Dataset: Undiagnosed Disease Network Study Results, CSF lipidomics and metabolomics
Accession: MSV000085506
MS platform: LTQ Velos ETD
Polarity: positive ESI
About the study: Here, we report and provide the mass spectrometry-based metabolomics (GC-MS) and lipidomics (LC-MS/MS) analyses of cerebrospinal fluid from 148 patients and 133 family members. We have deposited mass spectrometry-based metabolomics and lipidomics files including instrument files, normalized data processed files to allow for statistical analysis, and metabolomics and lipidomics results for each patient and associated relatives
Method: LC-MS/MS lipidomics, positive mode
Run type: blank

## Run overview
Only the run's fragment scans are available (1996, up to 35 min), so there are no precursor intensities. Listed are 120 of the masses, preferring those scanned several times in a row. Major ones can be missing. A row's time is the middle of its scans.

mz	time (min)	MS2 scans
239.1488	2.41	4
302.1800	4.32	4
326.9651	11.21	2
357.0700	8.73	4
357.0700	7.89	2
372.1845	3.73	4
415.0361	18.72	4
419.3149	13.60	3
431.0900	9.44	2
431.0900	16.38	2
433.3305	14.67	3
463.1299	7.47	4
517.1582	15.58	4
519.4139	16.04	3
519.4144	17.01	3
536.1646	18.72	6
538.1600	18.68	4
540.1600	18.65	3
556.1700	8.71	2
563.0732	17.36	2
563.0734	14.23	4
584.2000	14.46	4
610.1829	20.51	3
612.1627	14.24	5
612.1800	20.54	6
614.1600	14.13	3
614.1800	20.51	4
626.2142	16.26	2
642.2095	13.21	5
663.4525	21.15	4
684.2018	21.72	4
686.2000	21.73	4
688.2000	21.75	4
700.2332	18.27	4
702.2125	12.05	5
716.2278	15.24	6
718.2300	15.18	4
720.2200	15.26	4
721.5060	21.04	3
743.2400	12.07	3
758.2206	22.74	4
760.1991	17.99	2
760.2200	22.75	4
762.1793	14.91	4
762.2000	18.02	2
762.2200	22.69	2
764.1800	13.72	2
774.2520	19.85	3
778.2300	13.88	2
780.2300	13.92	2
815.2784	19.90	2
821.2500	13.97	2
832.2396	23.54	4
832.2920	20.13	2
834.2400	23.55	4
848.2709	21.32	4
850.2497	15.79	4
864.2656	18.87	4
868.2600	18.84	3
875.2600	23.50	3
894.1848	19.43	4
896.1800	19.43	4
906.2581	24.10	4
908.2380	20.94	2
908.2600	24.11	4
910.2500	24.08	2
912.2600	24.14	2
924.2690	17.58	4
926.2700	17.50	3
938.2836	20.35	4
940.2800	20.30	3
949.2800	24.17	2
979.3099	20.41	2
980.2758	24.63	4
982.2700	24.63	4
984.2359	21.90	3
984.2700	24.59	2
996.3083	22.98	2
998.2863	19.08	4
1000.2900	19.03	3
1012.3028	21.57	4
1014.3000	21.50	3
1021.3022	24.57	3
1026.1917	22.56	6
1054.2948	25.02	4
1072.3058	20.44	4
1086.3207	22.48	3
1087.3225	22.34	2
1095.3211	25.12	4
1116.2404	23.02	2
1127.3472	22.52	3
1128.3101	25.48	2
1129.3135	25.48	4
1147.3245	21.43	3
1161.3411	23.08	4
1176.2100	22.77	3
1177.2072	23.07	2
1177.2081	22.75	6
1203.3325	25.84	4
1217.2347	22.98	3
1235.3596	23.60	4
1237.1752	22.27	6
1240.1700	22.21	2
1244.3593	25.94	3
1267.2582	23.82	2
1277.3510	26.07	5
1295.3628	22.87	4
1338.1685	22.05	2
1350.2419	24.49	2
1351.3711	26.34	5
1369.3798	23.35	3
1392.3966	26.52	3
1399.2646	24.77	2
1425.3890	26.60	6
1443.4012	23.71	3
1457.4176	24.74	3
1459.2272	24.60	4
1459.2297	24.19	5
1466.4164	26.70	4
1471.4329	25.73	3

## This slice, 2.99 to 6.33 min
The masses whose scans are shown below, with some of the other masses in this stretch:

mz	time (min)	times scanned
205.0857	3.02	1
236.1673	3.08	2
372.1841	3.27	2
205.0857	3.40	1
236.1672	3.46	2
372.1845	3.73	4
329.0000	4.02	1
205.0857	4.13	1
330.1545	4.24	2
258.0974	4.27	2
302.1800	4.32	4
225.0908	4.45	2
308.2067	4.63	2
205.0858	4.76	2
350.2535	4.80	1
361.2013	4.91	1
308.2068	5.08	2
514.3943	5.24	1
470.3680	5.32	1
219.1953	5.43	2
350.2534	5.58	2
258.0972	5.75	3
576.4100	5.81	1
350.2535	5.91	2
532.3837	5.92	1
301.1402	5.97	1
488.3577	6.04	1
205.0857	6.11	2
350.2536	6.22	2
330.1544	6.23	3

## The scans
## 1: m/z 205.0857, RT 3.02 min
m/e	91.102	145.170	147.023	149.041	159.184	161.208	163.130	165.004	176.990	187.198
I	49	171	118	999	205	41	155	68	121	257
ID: Tentative composition C12H13O3+. This scan alone may not settle the call. Much of the strong signal is not assigned to this ion.

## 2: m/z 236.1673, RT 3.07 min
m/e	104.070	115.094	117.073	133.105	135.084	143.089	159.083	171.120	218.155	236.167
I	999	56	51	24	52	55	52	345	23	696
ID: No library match. Ranked ion formulas (unconfirmed): C11H26NO2S+, score 0.75. If right, neutral C11H25NO2S, [M+H]+. If C11H26NO2S+: fragments: 171.120 C10H19S+, 159.083 C8H15OS+, 143.089 C8H15S+, 135.084 C6H15OS+, 117.073 C6H13S+, 104.070 C4H10NO2+.

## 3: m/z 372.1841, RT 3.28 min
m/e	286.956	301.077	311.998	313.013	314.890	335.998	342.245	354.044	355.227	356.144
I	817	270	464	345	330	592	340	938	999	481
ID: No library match. No confident formula.

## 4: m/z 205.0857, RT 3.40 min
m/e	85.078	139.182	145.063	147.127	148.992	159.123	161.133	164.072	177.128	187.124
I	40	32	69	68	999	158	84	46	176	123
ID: Tentative composition C12H13O3+. This scan alone may not settle the call. Much of the strong signal is not assigned to this ion.

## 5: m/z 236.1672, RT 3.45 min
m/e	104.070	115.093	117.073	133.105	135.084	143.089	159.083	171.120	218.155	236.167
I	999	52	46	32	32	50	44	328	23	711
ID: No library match. Ranked ion formulas (unconfirmed): C11H26NO2S+, score 0.77. If right, neutral C11H25NO2S, [M+H]+. If C11H26NO2S+: assigned product ions: 171.120 C10H19S+, 159.083 C8H15OS+, 143.089 C8H15S+, 117.073 C6H13S+, 104.070 C4H10NO2+.

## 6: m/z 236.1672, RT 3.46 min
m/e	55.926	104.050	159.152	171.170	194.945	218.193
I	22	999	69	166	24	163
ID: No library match. Ranked ion formulas (unconfirmed): C11H26NO2S+, score 0.08. Low-mass fragments fit 104.050 C7H6N+.

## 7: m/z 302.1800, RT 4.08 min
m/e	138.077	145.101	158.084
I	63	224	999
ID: C16H21FN5+; most likely C16H20FN5 as [M+H]+. No structure assigned. Estimated probability 0.71.
Ranked candidates for C16H20FN5 [M+H]+:
- Indaziflam, Cc1ccc2c(c1)C(Nc1nc(N)nc(C(C)F)n1)C(C)C2 (31%)
- something else (69%)
Assigned peaks:
- 158.084 = C5H9FN5+
- 145.101 = C11H13+
- 138.077 = C5H8N5+

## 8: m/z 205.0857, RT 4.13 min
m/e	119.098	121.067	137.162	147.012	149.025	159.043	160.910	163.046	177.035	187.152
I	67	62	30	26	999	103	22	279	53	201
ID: C12H13O3+; most likely C12H12O3 as [M+H]+. No structure assigned. Estimated probability 0.73.
Assigned peaks:
- 159.043 = C10H7O2+
- 149.025 = C8H5O3+

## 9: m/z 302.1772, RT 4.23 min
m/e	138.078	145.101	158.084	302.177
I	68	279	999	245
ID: C16H21FN5+; most likely C16H20FN5 as [M+H]+. No structure assigned. Estimated probability 0.71.
Ranked candidates for C16H20FN5 [M+H]+:
- Indaziflam, Cc1ccc2c(c1)C(Nc1nc(N)nc(C(C)F)n1)C(C)C2 (31%)
- something else (69%)
Assigned peaks:
- 302.177 = precursor
- 158.084 = C5H9FN5+
- 145.101 = C11H13+
- 138.078 = C5H8N5+

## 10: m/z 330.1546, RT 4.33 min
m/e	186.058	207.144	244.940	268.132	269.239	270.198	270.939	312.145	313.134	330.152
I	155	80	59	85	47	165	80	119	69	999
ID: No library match. No confident formula. Mass differences fit H2O to 312.145.

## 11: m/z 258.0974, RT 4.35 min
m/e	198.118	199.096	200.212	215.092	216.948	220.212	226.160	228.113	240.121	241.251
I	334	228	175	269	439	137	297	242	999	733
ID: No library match. No confident formula. Mass differences fit HNCO to 215.092.

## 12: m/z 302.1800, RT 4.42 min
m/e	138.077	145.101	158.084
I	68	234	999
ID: C16H21FN5+; most likely C16H20FN5 as [M+H]+. No structure assigned. Estimated probability 0.71.
Ranked candidates for C16H20FN5 [M+H]+:
- Indaziflam, Cc1ccc2c(c1)C(Nc1nc(N)nc(C(C)F)n1)C(C)C2 (31%)
- something else (69%)
Assigned peaks:
- 158.084 = C5H9FN5+
- 145.101 = C11H13+
- 138.077 = C5H8N5+

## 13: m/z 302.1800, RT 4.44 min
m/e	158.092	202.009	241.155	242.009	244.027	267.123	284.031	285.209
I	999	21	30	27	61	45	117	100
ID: Tentative composition C16H21FN5+. This scan alone may not settle the call. Much of the strong signal is not assigned to this ion.

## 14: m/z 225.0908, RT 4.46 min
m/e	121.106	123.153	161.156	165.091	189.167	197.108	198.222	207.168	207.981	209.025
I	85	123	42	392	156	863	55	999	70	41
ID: The ion is C15H13O2+. This scan alone may not settle the call. Much of the strong signal is not assigned to this ion.

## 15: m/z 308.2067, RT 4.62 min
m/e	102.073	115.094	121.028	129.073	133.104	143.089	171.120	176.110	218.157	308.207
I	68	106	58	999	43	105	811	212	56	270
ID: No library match. Ranked ion formulas (unconfirmed): C18H30NOS+, score 0.38.

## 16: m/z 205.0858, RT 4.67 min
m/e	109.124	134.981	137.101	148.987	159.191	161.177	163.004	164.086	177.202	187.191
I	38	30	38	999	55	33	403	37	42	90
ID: Tentative composition C12H13O3+. This scan alone may not settle the call. Much of the strong signal is not assigned to this ion.

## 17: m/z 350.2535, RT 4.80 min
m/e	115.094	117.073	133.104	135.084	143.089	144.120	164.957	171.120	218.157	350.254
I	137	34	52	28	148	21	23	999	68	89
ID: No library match. Ranked ion formulas (unconfirmed): C21H36NOS+, score 0.44.

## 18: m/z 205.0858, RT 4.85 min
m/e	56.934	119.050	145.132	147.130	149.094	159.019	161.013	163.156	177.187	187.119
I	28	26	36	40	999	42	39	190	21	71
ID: Tentative composition C12H13O3+. This scan alone may not settle the call. Much of the strong signal is not assigned to this ion.

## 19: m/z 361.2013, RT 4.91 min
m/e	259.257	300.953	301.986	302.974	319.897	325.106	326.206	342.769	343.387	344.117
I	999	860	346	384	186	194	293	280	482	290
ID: Tentative composition C21H29O5+.

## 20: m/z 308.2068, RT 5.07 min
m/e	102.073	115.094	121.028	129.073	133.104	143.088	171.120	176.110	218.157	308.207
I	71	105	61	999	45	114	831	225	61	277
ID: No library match. Ranked ion formulas (unconfirmed): C18H30NOS+, score 0.12.

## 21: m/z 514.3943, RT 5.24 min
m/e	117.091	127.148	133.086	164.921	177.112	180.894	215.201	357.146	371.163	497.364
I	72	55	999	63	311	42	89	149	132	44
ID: [M+NH4]+ of C25H52O9; best candidate, uncertain: CCCCCCCCCOCCOCCOCCOCCOCCOCCOCCOCCO. Estimated probability 0.53. Class: Organooxygen compounds.
Ranked candidates for C25H52O9 [M+NH4]+:
- CCCCCCCCCOCCOCCOCCOCCOCCOCCOCCOCCO (53%)
- something else (47%)
Assigned peaks:
- 215.201 = C13H27O2+
- 177.112 = C8H17O4+
- 133.086 = C6H13O3+
- 127.148 = C9H19+
- 117.091 = C6H13O2+

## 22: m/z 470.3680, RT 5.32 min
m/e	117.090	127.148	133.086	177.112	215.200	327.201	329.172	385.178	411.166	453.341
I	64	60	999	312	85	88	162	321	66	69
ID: [M+NH4]+ of C23H48O8; best candidate, uncertain: CCCCCCCCCOCCOCCOCCOCCOCCOCCOCCO. Estimated probability 0.51. Class: Organooxygen compounds.
Ranked candidates for C23H48O8 [M+NH4]+:
- CCCCCCCCCOCCOCCOCCOCCOCCOCCOCCO (51%)
- something else (49%)
Assigned peaks:
- 453.341 = C23H49O8+
- 327.201 = C14H31O8+
- 215.200 = C13H27O2+
- 177.112 = C8H17O4+
- 133.086 = C6H13O3+
- 127.148 = C9H19+
- 117.090 = C6H13O2+

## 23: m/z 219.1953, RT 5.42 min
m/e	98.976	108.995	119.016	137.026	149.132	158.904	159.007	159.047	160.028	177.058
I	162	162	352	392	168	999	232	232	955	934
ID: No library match. No confident formula.

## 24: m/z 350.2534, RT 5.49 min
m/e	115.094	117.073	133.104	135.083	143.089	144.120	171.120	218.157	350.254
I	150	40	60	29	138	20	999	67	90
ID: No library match. Ranked ion formulas (unconfirmed): C21H36NOS+, score 0.45.

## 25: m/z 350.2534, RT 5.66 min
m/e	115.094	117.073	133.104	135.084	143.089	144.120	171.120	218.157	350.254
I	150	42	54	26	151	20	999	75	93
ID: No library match. Ranked ion formulas (unconfirmed): C21H36NOS+, score 0.46.

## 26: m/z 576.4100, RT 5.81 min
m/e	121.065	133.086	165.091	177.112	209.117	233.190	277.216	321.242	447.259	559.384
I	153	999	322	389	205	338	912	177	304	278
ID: [M+NH4]+ of C30H54O9; best candidate, uncertain: Anapoe-X-114, CC(C)(C)CC(C)(C)c1ccc(OCCOCCOCCOCCOCCOCCOCCOCCO)cc1. Estimated probability 0.61. Class: Benzene and substituted derivatives.
Ranked candidates for C30H54O9 [M+NH4]+:
- Anapoe-X-114, CC(C)(C)CC(C)(C)c1ccc(OCCOCCOCCOCCOCCOCCOCCOCCO)cc1 (61%)
- something else (39%)
Assigned peaks:
- 559.384 = C30H55O9+
- 447.259 = C22H39O9+
- 277.216 = C18H29O2+
- 233.190 = C16H25O+
- 209.117 = C12H17O3+
- 177.112 = C8H17O4+
- 165.091 = C10H13O2+
- 133.086 = C6H13O3+
- 121.065 = C8H9O+

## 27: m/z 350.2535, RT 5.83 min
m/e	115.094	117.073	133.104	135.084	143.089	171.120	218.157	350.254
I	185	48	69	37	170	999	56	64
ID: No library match. Ranked ion formulas (unconfirmed): C21H36NOS+, score 0.41.

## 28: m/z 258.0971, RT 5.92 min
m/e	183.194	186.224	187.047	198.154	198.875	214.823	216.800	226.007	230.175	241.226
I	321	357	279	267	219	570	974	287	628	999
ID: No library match. No confident formula.

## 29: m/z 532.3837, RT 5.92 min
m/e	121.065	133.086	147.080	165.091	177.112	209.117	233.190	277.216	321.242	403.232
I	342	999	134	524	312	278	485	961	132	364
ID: [M+NH4]+ of C28H50O8, probably CC(C)(C)CC(C)(C)c1ccc(OCCOCCOCCOCCOCCOCCOCCO)cc1. Estimated probability 0.74. Class: Benzene and substituted derivatives.
Ranked candidates for C28H50O8 [M+NH4]+:
- CC(C)(C)CC(C)(C)c1ccc(OCCOCCOCCOCCOCCOCCOCCO)cc1 (74%)
- something else (26%)
Assigned peaks:
- 403.232 = C20H35O8+ from *c1ccc(OCCOCCOCCOCCOCCOCCOCCO)cc1
- 277.216 = C18H29O2+ from *CCOCCOc1ccc(C(C)(C)CC(C)(C)C)cc1
- 233.190 = C16H25O+ from *CCOc1ccc(C(C)(C)CC(C)(C)C)cc1
- 209.117 = C12H17O3+
- 165.091 = C10H13O2+
- 147.080 = C10H11O+
- 121.065 = C8H9O+

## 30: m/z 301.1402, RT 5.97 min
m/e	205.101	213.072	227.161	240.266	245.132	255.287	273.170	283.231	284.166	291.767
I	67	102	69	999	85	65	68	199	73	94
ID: The ion is C16H22NaO4+. This ion alone may not settle the call.

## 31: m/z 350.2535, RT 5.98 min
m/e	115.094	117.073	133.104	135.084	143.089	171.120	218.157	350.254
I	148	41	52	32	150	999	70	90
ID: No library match. Ranked ion formulas (unconfirmed): C21H36NOS+, score 0.43.

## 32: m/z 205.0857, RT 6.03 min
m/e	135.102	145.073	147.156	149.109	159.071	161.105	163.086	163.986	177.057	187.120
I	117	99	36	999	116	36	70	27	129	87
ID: Tentative composition C12H13O3+. This scan alone may not settle the call. Much of the strong signal is not assigned to this ion.

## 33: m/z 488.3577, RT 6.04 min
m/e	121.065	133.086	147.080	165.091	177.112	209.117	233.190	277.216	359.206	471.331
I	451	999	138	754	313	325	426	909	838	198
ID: [M+NH4]+ of C26H46O7, probably CC(C)(C)CC(C)(C)c1ccc(OCCOCCOCCOCCOCCOCCO)cc1. Estimated probability 0.73. Class: Benzene and substituted derivatives.
Ranked candidates for C26H46O7 [M+NH4]+:
- CC(C)(C)CC(C)(C)c1ccc(OCCOCCOCCOCCOCCOCCO)cc1 (73%)
- something else (27%)
Assigned peaks:
- 471.331 = C26H47O7+
- 359.206 = C18H31O7+ from *c1ccc(OCCOCCOCCOCCOCCOCCO)cc1
- 233.190 = C16H25O+ from *CCOc1ccc(C(C)(C)CC(C)(C)C)cc1
- 209.117 = C12H17O3+
- 165.091 = C10H13O2+
- 147.080 = C10H11O+
- 121.065 = C8H9O+

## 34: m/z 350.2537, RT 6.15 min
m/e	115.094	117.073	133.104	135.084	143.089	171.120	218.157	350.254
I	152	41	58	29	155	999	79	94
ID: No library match. Ranked ion formulas (unconfirmed): C21H36NOS+, score 0.36.

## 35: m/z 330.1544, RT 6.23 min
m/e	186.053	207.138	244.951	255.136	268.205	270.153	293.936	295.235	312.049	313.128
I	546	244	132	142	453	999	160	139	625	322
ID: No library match. No confident formula. Mass differences fit NH3 to 313.128.

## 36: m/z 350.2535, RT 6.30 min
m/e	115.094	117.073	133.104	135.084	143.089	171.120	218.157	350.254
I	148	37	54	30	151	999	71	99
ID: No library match. Ranked ion formulas (unconfirmed): C21H36NOS+, score 0.39.

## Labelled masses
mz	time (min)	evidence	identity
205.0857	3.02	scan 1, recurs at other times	tentatively C12H13O3+ (the spectrum may be mixed) (perhaps background, or a peak's tail)
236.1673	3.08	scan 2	unknown
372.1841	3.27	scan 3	unknown
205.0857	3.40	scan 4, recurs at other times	tentatively C12H13O3+ (the spectrum may be mixed) (perhaps background, or a peak's tail)
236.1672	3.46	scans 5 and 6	unknown
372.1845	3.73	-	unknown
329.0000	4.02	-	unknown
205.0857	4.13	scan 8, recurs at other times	probably C12H12O3 [M+H]+ (perhaps background, or a peak's tail)
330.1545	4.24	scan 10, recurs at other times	unknown (perhaps background, or a peak's tail)
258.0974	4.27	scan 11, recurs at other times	unknown (perhaps background, or a peak's tail)
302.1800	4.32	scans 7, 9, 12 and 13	probably C16H20FN5 [M+H]+
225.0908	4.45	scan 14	probably C15H13O2+ (the spectrum may be mixed)
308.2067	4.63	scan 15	unknown
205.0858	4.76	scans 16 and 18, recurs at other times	tentatively C12H13O3+ (the spectrum may be mixed) (perhaps background, or a peak's tail)
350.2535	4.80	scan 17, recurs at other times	unknown (perhaps background, or a peak's tail)
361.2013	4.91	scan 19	tentatively C21H29O5+
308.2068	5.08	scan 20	unknown
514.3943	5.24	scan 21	tentatively CCCCCCCCCOCCOCCOCCOCCOCCOCCOCCOCCO, C25H52O9 [M+NH4]+, usually a lab contaminant
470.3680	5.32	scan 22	tentatively CCCCCCCCCOCCOCCOCCOCCOCCOCCOCCO, C23H48O8 [M+NH4]+, usually a lab contaminant
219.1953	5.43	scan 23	unknown
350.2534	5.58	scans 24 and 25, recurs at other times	unknown (perhaps background, or a peak's tail)
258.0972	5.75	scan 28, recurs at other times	unknown (perhaps background, or a peak's tail)
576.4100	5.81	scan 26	tentatively Anapoe-X-114, C30H54O9 [M+NH4]+, usually a lab contaminant
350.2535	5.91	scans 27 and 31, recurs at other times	unknown (perhaps background, or a peak's tail)
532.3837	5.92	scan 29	likely CC(C)(C)CC(C)(C)c1ccc(OCCOCCOCCOCCOCCOCCOCCO)cc1, C28H50O8 [M+NH4]+, usually a lab contaminant
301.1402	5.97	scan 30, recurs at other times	probably C16H22NaO4+ (perhaps background, or a peak's tail)
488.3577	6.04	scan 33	likely CC(C)(C)CC(C)(C)c1ccc(OCCOCCOCCOCCOCCOCCO)cc1, C26H46O7 [M+NH4]+, usually a lab contaminant
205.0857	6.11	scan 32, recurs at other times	tentatively C12H13O3+ (the spectrum may be mixed) (perhaps background, or a peak's tail)
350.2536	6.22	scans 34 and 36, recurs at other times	unknown (perhaps background, or a peak's tail)
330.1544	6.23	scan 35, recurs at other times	unknown (perhaps background, or a peak's tail)